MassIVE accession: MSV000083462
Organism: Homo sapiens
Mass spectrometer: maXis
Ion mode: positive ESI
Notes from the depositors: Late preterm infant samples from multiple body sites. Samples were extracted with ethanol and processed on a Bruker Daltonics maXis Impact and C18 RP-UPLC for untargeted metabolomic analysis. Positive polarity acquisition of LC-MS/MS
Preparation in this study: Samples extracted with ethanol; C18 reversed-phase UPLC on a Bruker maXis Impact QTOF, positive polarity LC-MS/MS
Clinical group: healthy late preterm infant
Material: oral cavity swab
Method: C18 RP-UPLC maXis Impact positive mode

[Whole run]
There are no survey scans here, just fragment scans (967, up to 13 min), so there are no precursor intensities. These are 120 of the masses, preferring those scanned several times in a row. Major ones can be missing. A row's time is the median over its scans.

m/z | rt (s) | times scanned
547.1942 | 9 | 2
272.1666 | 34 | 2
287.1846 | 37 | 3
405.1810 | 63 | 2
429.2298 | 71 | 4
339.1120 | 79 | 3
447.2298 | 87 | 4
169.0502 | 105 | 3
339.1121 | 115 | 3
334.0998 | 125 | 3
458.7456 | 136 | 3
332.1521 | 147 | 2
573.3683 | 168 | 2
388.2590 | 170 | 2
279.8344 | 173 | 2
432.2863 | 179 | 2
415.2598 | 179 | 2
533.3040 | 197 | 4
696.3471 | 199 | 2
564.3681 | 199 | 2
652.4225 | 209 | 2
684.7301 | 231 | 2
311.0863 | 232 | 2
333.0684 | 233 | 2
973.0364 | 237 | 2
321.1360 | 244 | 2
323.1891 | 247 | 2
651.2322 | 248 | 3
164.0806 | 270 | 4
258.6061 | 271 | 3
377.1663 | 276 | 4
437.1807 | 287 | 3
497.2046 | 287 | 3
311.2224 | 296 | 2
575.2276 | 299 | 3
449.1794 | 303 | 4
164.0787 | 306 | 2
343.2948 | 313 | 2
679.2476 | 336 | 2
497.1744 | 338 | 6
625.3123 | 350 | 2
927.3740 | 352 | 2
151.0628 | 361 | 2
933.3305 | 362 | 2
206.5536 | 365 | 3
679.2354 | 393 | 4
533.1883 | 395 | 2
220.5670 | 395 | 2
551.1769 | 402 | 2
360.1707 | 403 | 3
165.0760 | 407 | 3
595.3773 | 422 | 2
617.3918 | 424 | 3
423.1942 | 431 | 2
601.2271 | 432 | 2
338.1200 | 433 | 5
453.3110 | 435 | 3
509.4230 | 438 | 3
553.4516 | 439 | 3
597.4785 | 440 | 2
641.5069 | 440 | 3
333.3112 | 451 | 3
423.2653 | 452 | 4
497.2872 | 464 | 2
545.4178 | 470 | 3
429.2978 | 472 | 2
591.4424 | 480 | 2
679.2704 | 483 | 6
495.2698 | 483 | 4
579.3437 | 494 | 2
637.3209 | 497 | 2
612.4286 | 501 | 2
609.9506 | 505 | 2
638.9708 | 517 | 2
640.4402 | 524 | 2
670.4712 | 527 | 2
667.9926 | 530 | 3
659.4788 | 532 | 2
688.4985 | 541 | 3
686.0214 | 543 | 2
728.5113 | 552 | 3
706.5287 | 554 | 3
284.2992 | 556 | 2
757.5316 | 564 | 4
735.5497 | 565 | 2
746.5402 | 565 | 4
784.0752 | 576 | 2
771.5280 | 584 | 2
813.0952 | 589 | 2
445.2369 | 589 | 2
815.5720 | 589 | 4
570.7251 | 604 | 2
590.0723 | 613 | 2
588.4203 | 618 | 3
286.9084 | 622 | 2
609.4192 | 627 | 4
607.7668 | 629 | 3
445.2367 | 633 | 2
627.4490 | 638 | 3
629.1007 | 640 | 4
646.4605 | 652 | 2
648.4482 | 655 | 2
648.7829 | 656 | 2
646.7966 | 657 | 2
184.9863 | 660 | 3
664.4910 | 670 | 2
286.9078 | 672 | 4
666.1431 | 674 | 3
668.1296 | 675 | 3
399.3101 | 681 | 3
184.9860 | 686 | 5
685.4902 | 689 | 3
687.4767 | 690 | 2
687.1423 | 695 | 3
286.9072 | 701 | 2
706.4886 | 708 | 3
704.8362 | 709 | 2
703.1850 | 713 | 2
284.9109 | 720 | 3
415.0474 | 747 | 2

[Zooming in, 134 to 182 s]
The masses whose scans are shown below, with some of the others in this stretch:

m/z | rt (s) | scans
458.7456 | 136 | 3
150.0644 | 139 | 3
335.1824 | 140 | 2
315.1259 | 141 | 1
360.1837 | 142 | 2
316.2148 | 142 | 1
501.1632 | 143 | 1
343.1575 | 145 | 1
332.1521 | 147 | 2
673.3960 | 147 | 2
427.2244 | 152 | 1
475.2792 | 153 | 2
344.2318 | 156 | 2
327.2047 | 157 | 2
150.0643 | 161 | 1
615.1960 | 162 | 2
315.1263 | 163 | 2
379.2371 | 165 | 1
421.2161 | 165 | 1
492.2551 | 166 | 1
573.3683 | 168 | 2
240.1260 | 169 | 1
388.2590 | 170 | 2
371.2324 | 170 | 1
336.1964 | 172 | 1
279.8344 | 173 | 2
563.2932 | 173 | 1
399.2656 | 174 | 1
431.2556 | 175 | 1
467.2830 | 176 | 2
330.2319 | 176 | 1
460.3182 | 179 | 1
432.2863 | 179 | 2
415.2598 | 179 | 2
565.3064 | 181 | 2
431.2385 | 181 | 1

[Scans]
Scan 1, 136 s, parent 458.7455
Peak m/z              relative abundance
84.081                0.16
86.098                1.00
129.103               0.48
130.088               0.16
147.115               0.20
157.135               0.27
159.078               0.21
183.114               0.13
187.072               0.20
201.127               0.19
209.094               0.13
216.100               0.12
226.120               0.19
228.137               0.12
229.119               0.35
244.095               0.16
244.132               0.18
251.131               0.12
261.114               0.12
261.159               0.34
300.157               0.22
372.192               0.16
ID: Fragments with one fitting formula: 86.098 C5H12N+, 84.081 C5H10N+. Commonly read as 86.098 (leucine or isoleucine immonium), 84.081 (lysine or pipecolate immonium), though other structures fit. No formula scored well. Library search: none.

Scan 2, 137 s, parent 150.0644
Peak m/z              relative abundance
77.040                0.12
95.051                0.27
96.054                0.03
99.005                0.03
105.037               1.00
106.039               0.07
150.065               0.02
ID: Ion formula probably C7H8N3O+. A better scan would help confirm this. Some main peaks are unassigned, so the spectrum may be mixed.

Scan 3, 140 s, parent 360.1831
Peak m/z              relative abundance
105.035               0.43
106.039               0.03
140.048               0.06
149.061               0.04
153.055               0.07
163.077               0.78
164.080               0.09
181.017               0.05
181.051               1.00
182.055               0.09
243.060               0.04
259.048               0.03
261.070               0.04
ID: Tentatively Di(propylene glycol) dibenzoate, CC(COCC(C)OC(=O)c1ccccc1)OC(=O)c1ccccc1 (C20H22O5, [M+NH4]+). A better scan would help confirm this. Confidence 0.56.
Fragment ions:
  105.035 C7H5O+
  153.055 C8H9O3+
  163.077 C10H11O2+
  181.051 C9H9O4+
Chance of each structure for C20H22O5 [M+NH4]+:
  Di(propylene glycol) dibenzoate, CC(COCC(C)OC(=O)c1ccccc1)OC(=O)c1ccccc1: 0.56
  3-(3-benzoyloxypropoxy)propyl benzoate, O=C(OCCCOCCCOC(=O)c1ccccc1)c1ccccc1: 0.09
  2-(2-benzoyloxypropoxy)propyl benzoate, CC(COC(=O)c1ccccc1)OCC(C)OC(=O)c1ccccc1: 0.09
  none of these: 0.26

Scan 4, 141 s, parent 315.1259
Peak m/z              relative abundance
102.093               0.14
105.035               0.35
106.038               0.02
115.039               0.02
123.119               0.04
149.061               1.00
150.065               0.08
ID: Likely Diethylene glycol dibenzoate, O=C(OCCOCCOC(=O)c1ccccc1)c1ccccc1 or a close isomer (C18H18O5, [M+H]+). Confidence 0.88.
Fragment ions:
  105.035 C7H5O+
  149.061 C9H9O2+
Chance of each structure for C18H18O5 [M+H]+:
  Diethylene glycol dibenzoate, O=C(OCCOCCOC(=O)c1ccccc1)c1ccccc1: 0.48
  none of these: 0.52

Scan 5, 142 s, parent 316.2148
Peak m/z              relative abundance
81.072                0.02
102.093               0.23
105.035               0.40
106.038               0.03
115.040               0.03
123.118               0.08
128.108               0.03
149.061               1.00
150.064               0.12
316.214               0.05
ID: Ion C16H30NO5+, likely [M+H]+ of C16H29NO5; structure open. A better scan would help confirm this. Confidence 0.79.
Fragment ions:
  102.093 C5H12NO+
  105.035 C7H5O+
  123.118 C9H15+
  149.061 C9H9O2+
  316.214 precursor
Chance of each structure for C16H29NO5 [M+H]+:
  COC(=O)CCC(=O)OCCN1C(C)(C)CC(O)CC1(C)C: 0.09
  CC1(C)CC(OC(=O)CCCC(=O)O)CC(C)(C)N1CCO (in silico): 0.03
  none of these: 0.88

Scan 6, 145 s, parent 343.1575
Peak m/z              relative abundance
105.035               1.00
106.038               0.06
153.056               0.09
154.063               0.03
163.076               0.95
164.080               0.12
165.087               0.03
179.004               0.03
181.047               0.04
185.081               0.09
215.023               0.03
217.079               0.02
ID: Tentatively Di(propylene glycol) dibenzoate, CC(COCC(C)OC(=O)c1ccccc1)OC(=O)c1ccccc1 (C20H22O5, [M+H]+). Confidence 0.60. Class: Benzene and substituted derivatives.
Fragment ions:
  105.035 C7H5O+
  153.056 C8H9O3+
  163.076 C10H11O2+
  185.081 C9H13O4+
Chance of each structure for C20H22O5 [M+H]+:
  Di(propylene glycol) dibenzoate, CC(COCC(C)OC(=O)c1ccccc1)OC(=O)c1ccccc1: 0.60
  2-(2-benzoyloxypropoxy)propyl benzoate, CC(COC(=O)c1ccccc1)OCC(C)OC(=O)c1ccccc1: 0.11
  3-(3-benzoyloxypropoxy)propyl benzoate, O=C(OCCCOCCCOC(=O)c1ccccc1)c1ccccc1: 0.10
  2-(1-benzoyloxypropan-2-yloxy)propyl benzoate, CC(COC(=O)c1ccccc1)OC(C)COC(=O)c1ccccc1: 0.09
  none of these: 0.10

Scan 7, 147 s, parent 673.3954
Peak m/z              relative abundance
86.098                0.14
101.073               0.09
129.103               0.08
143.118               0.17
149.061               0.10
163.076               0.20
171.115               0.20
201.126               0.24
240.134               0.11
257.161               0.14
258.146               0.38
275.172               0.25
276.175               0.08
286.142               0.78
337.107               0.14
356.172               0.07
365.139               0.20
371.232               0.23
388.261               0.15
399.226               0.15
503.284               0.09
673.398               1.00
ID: [M+H]+ of C29H52N8O10; a weak lead is CCC(C)C(NC(=O)C(CC(=O)O)NC(=O)C(CC(C)C)NC(=O)CN)C(=O)NC(CCC(N)=O)C(=O)NC(CCCCN)C(=O)O or something close to it. Confidence 0.52. Class: Carboxylic acids and derivatives.
Fragment ions:
  86.098 C5H12N+
  101.073 C4H9N2O+
  129.103 C6H13N2O+
  143.118 C7H15N2O+
  149.061 C9H9O2+
  163.076 C10H11O2+
  171.115 C8H15N2O2+
  257.161 C11H21N4O3+
Chance of each structure for C29H52N8O10 [M+H]+:
  CCC(C)C(NC(=O)C(CC(=O)O)NC(=O)C(CC(C)C)NC(=O)CN)C(=O)NC(CCC(N)=O)C(=O)NC(CCCCN)C(=O)O: 0.35
  none of these: 0.65

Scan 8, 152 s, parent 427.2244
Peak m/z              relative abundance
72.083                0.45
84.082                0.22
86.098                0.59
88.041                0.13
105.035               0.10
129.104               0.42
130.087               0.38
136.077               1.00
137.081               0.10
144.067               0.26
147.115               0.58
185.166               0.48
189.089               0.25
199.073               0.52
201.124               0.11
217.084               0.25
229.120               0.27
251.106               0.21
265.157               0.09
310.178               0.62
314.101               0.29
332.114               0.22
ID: Fragments with one fitting formula: 88.041 C3H6NO2+, 86.098 C5H12N+, 84.082 C5H10N+. Commonly read as 86.098 (leucine or isoleucine immonium), 84.082 (lysine or pipecolate immonium), though other structures fit. Candidate ion formulas, none certain: C24H31N2O5+, score 0.09. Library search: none.

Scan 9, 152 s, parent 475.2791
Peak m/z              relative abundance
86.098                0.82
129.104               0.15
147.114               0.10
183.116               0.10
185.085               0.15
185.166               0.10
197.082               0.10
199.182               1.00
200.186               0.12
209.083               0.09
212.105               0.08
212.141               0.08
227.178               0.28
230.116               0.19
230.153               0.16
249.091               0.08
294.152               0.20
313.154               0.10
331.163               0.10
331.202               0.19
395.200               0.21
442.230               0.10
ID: Fragments with one fitting formula: 86.098 C5H12N+. Commonly read as 86.098 (leucine or isoleucine immonium), though other structures fit. No formula scored well. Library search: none.

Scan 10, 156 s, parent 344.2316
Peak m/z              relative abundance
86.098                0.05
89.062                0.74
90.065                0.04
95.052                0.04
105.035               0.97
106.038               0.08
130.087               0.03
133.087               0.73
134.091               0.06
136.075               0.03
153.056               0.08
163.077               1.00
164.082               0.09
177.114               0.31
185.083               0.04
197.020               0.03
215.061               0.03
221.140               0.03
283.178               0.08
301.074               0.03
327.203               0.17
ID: [M+NH4]+ of C14H30O8, probably heptaethylene glycol, OCCOCCOCCOCCOCCOCCOCCO. Confidence 0.88. Class: Organooxygen compounds.
Fragment ions:
  89.062 C4H9O2+ from *CCOCCO
  105.035 C7H5O+
  133.087 C6H13O3+ from *CCOCCOCCO
  153.056 C8H9O3+
  163.077 C10H11O2+
  177.114 C8H17O4+ from *CCOCCOCCOCCO
  185.083 C9H13O4+
  283.178 C12H27O7+ from *OCCOCCOCCOCCOCCOCCO
  327.203 C14H31O8+
Chance of each structure for C14H30O8 [M+NH4]+:
  heptaethylene glycol, OCCOCCOCCOCCOCCOCCOCCO: 0.88
  none of these: 0.12

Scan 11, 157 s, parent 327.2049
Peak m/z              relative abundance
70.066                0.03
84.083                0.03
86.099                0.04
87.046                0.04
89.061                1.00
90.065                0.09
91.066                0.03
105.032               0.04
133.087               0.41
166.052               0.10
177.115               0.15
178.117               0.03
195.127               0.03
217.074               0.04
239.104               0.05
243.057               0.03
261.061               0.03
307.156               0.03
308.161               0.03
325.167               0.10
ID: Elutes with scan 10, and together they fit one molecule, C14H30O8, as [M+NH4]+ there and [M+H]+ here. [M+H]+ of C14H30O8, probably heptaethylene glycol, OCCOCCOCCOCCOCCOCCOCCO. Confidence 0.88. Class: Organooxygen compounds. A better scan would help confirm this.
Fragment ions:
  87.046 C4H7O2+
  89.061 C4H9O2+ from *CCOCCO
  133.087 C6H13O3+ from *CCOCCOCCO
Chance of each structure for C14H30O8 [M+H]+:
  heptaethylene glycol, OCCOCCOCCOCCOCCOCCOCCO: 0.88
  none of these: 0.12

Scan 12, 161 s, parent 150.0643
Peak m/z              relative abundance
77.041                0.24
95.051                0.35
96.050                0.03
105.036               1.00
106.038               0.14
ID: Ion formula probably C9H9O2+. What was isolated is the M+1 isotope of that ion.

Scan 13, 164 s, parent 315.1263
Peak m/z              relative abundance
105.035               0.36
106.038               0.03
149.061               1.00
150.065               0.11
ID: Likely Diethylene glycol dibenzoate, O=C(OCCOCCOC(=O)c1ccccc1)c1ccccc1 or a close isomer (C18H18O5, [M+H]+). Confidence 0.89.
Fragment ions:
  105.035 C7H5O+
  149.061 C9H9O2+
Chance of each structure for C18H18O5 [M+H]+:
  Diethylene glycol dibenzoate, O=C(OCCOCCOC(=O)c1ccccc1)c1ccccc1: 0.48
  none of these: 0.52

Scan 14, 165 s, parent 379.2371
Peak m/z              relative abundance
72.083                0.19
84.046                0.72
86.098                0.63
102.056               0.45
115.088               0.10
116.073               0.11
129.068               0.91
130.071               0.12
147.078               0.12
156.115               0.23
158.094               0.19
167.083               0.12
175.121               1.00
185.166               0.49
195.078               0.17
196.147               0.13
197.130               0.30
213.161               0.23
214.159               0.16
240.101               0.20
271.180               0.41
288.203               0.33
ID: Fragments with one fitting formula: 115.088 C5H11N2O+, 102.056 C4H8NO2+, 86.098 C5H12N+, 84.046 C4H6NO+, 72.083 C4H10N+. Commonly read as 86.098 (leucine or isoleucine immonium), 84.046 (glutamate or glutamine fragment), though other structures fit. No formula scored well. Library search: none.

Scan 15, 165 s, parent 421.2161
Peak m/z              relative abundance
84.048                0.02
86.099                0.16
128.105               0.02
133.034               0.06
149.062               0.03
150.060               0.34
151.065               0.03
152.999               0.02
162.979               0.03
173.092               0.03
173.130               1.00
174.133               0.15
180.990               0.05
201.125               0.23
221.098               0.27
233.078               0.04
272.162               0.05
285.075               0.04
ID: Ion C17H33N4O6S+, likely [M+H]+ of C17H32N4O6S; structure open. Confidence 0.88. Class: Polypeptides. A better scan would help confirm this.
Fragment ions:
  150.060 C5H12NO2S+
  173.130 C8H17N2O2+
  201.125 C9H17N2O3+
  272.162 C12H22N3O4+

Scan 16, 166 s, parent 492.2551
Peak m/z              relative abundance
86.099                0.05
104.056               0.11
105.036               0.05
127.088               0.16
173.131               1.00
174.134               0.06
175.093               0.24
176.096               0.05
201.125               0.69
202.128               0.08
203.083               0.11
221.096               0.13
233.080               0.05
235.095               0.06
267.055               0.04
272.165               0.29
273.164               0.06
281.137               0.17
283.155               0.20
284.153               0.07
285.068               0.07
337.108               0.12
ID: Ion C20H38N5O7S+, likely [M+H]+ of C20H37N5O7S; structure open. A better scan would help confirm this. Confidence 0.80.
Fragment ions:
  127.088 C6H11N2O+
  173.131 C8H17N2O2+
  201.125 C9H17N2O3+
  272.165 C17H22NO2+
  273.164 C13H25N2O2S+

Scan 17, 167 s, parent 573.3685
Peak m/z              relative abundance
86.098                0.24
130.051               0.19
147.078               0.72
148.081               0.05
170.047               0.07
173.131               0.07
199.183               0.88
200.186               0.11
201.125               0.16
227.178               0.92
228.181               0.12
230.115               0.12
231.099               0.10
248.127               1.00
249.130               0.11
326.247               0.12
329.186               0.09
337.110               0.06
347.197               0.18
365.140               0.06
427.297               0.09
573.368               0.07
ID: Ion formula probably C26H49N6O8+. A better scan would help confirm this. Confidence 0.70.
Fragment ions:
  86.098 C5H12N+
  130.051 C5H8NO3+
  147.078 C5H11N2O3+
  173.131 C13H17+
  199.183 C11H23N2O+
  201.125 C9H17N2O3+
  230.115 C9H16N3O4+
  326.247 C17H32N3O3+
  329.186 C14H25N4O5+
  337.110 C9H17N6O8+
  347.197 C14H27N4O6+
  365.140 C11H21N6O8+
  573.368 precursor
Chance of each structure for C26H48N6O8 [M+H]+:
  CCC(C)C(NC(=O)C(N)CC(C)C)C(=O)NC(C(=O)NC(C(=O)NC(CCC(N)=O)C(=O)O)C(C)O)C(C)C: 0.16
  none of these: 0.84

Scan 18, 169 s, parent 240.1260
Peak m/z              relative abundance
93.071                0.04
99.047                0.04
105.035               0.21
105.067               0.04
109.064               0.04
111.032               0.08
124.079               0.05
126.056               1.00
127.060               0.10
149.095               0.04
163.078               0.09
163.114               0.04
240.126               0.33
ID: Ion C12H18NO4+, likely [M+H]+ of C12H17NO4; structure open. Confidence 0.74.
Fragment ions:
  105.035 C7H5O+
  126.056 C6H8NO2+
  163.114 C11H15O+
  240.126 precursor

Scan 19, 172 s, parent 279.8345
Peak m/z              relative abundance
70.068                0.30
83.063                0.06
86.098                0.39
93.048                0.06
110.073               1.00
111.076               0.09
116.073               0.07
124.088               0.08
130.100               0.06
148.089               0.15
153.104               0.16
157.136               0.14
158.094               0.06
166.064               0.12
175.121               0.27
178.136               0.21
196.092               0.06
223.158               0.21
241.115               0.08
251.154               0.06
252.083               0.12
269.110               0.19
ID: No formula scored well. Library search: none.

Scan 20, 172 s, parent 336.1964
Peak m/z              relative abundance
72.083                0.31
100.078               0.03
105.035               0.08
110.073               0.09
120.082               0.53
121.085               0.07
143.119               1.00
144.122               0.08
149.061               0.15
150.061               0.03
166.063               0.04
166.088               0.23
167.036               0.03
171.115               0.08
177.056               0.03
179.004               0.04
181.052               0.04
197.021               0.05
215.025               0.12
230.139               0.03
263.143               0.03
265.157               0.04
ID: Ion C17H26N3O4+, likely [M+H]+ of C17H25N3O4; structure open. A better scan would help confirm this. Confidence 0.74.
Fragment ions:
  105.035 C7H5O+
  120.082 C8H10N+
  143.119 C7H15N2O+
  149.061 C9H9O2+
  166.088 C9H12NO2+
  171.115 C8H15N2O2+
Chance of each structure for C17H25N3O4 [M+H]+:
  Val-Ala-Phe, CC(NC(=O)C(N)C(C)C)C(=O)NC(Cc1ccccc1)C(=O)O: 0.15
  Gly-Leu-Phe, CC(C)CC(NC(=O)CN)C(=O)NC(Cc1ccccc1)C(=O)O: 0.14
  Ala-Val-Phe, CC(N)C(=O)NC(C(=O)NC(Cc1ccccc1)C(=O)O)C(C)C: 0.06
  none of these: 0.65

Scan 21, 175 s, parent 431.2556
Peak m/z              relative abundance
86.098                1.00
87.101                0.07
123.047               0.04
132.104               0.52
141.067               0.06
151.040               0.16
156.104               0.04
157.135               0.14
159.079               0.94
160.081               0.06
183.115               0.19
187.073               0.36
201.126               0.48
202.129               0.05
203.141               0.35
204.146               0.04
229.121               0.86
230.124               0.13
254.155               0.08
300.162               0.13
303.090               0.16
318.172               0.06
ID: Ion C19H35N4O7+, likely [M+H]+ of C19H34N4O7; structure open. A better scan would help confirm this. Confidence 0.86.
Fragment ions:
  86.098 C5H12N+
  132.104 C6H14NO2+
  141.067 C6H9N2O2+
  151.040 C8H7O3+
  157.135 C8H17N2O+
  183.115 C9H15N2O2+
  187.073 C7H11N2O4+
  254.155 C17H20NO+
  300.162 C18H22NO3+
  318.172 C18H24NO4+

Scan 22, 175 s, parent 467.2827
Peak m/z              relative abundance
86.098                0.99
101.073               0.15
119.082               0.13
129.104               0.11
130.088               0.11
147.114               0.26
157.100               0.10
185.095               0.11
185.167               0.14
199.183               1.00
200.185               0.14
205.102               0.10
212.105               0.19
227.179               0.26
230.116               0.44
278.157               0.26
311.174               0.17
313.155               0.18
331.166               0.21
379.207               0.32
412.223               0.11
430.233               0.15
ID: Ion C21H40N4NaO6+, likely [M+Na]+ of C21H40N4O6; structure open. Another ion of the same compound would help confirm this. Confidence 0.71.
Fragment ions:
  86.098 C5H12N+
  101.073 C4H9N2O+
  129.104 C6H13N2O+
  130.088 C6H12NO2+
  199.183 C11H23N2O+
  205.102 C16H13+
  313.155 C13H21N4O5+
  331.166 C13H23N4O6+

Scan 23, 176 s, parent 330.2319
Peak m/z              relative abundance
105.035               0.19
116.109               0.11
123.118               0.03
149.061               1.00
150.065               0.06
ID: Fragments with one fitting formula: 116.109 C6H14NO+. Candidate ion formulas, none certain: C16H33N3O2P+, score 0.20. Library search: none.

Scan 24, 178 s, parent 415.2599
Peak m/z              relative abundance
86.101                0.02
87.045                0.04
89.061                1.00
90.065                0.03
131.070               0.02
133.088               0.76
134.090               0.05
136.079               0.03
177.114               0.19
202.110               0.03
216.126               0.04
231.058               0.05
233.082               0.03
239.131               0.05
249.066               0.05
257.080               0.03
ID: Best structure, with high confidence: Nonaethylene glycol, OCCOCCOCCOCCOCCOCCOCCOCCOCCO (C18H38O10, [M+H]+). Confidence 0.95. Class: Organooxygen compounds.
Fragment ions:
  89.061 C4H9O2+ from *CCOCCO
  133.088 C6H13O3+ from *CCOCCOCCO
  177.114 C8H17O4+ from *CCOCCOCCOCCO
Chance of each structure for C18H38O10 [M+H]+:
  Nonaethylene glycol, OCCOCCOCCOCCOCCOCCOCCOCCOCCO: 0.95
  none of these: 0.05

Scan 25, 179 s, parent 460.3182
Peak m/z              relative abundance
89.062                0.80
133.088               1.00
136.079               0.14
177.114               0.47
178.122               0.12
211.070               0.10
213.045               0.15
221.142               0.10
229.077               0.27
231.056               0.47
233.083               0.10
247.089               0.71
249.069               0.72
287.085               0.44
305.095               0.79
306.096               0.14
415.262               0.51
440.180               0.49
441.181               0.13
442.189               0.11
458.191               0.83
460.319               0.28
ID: Neutral losses: C2H7N to 415.262. Fragments with one fitting formula: 89.062 C4H9O2+. Commonly read as 89.062 (polyethylene glycol unit), though other structures fit. No formula scored well. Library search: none.

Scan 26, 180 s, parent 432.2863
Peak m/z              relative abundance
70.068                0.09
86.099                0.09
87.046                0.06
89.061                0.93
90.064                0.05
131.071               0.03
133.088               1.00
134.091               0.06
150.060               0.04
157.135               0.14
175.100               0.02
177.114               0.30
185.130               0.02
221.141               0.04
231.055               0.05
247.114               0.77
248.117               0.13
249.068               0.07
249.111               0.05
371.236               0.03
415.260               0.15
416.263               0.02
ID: Appears at about the same time as scan 24, and the two masses fit one molecule, C18H38O10, as [M+H]+ there and [M+NH4]+ here. That would make the ion C18H42NO10+.
Fragment ions:
  87.046 C4H7O2+
  89.061 C4H9O2+
  133.088 C6H13O3+
  177.114 C8H17O4+

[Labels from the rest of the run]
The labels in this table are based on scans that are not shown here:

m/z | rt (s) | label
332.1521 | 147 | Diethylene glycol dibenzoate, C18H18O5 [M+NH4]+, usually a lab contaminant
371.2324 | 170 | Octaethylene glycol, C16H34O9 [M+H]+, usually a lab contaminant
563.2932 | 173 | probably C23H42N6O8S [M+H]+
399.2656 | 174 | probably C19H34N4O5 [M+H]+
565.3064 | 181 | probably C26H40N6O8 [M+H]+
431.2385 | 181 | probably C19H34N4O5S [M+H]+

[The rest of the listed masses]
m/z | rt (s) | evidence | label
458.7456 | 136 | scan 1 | unlabelled
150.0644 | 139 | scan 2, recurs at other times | tentatively C7H8N3O+ (the spectrum may be mixed) (perhaps background, or a peak's tail)
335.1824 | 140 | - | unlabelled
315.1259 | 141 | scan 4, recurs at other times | likely Diethylene glycol dibenzoate or an isomer, C18H18O5 [M+H]+, usually a lab contaminant (perhaps background, or a peak's tail)
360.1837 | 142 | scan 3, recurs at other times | tentatively Di(propylene glycol) dibenzoate, C20H22O5 [M+NH4]+, usually a lab contaminant (perhaps background, or a peak's tail)
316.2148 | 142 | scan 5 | probably C16H29NO5 [M+H]+
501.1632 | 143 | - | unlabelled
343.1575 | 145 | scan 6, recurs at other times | tentatively Di(propylene glycol) dibenzoate, C20H22O5 [M+H]+, usually a lab contaminant (perhaps background, or a peak's tail)
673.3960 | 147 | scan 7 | tentatively CCC(C)C(NC(=O)C(CC(=O)O)NC(=O)C(CC(C)C)NC(=O)CN)C(=O)NC(CCC(N)=O)C(=O)NC(CCCCN)C(=O)O or an isomer, C29H52N8O10 [M+H]+
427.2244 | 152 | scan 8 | unlabelled
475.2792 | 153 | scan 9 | unlabelled
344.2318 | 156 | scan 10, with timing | probably [M+NH4]+ of the molecule that gives 327.2047 (likely heptaethylene glycol), usually a lab contaminant
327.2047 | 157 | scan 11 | likely heptaethylene glycol, C14H30O8 [M+H]+, usually a lab contaminant
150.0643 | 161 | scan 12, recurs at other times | perhaps an isotope peak of C9H9O2+ (perhaps background, or a peak's tail)
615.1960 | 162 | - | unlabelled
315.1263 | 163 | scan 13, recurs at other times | likely Diethylene glycol dibenzoate or an isomer, C18H18O5 [M+H]+, usually a lab contaminant (perhaps background, or a peak's tail)
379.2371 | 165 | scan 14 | unlabelled
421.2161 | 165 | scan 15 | probably C17H32N4O6S [M+H]+
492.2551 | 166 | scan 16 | probably C20H37N5O7S [M+H]+
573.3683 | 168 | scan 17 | tentatively C26H49N6O8+
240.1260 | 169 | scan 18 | probably C12H17NO4 [M+H]+
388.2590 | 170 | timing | probably [M+NH4]+ of the molecule that gives 371.2324 (Octaethylene glycol), usually a lab contaminant
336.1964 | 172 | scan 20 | probably C17H25N3O4 [M+H]+
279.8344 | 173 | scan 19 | unlabelled
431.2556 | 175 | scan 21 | probably C19H34N4O7 [M+H]+
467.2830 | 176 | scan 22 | probably C21H40N4O6 [M+Na]+
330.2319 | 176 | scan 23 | unlabelled
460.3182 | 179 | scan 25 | unlabelled
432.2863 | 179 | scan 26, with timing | probably [M+NH4]+ of the molecule that gives 415.2598 (Nonaethylene glycol), usually a lab contaminant
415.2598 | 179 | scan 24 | Nonaethylene glycol, C18H38O10 [M+H]+, usually a lab contaminant

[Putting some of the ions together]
- At 157 s, 2 masses probably come from one molecule, likely heptaethylene glycol (C14H30O8), usually a lab contaminant: 327.2047 [M+H]+ and 344.2318 [M+NH4]+.
- At 170 s, 2 masses probably come from one molecule, Octaethylene glycol (C16H34O9), usually a lab contaminant: 371.2324 [M+H]+ and 388.2590 [M+NH4]+.
- At 179 s, 2 masses probably come from one molecule, Nonaethylene glycol (C18H38O10), usually a lab contaminant: 415.2598 [M+H]+ and 432.2863 [M+NH4]+.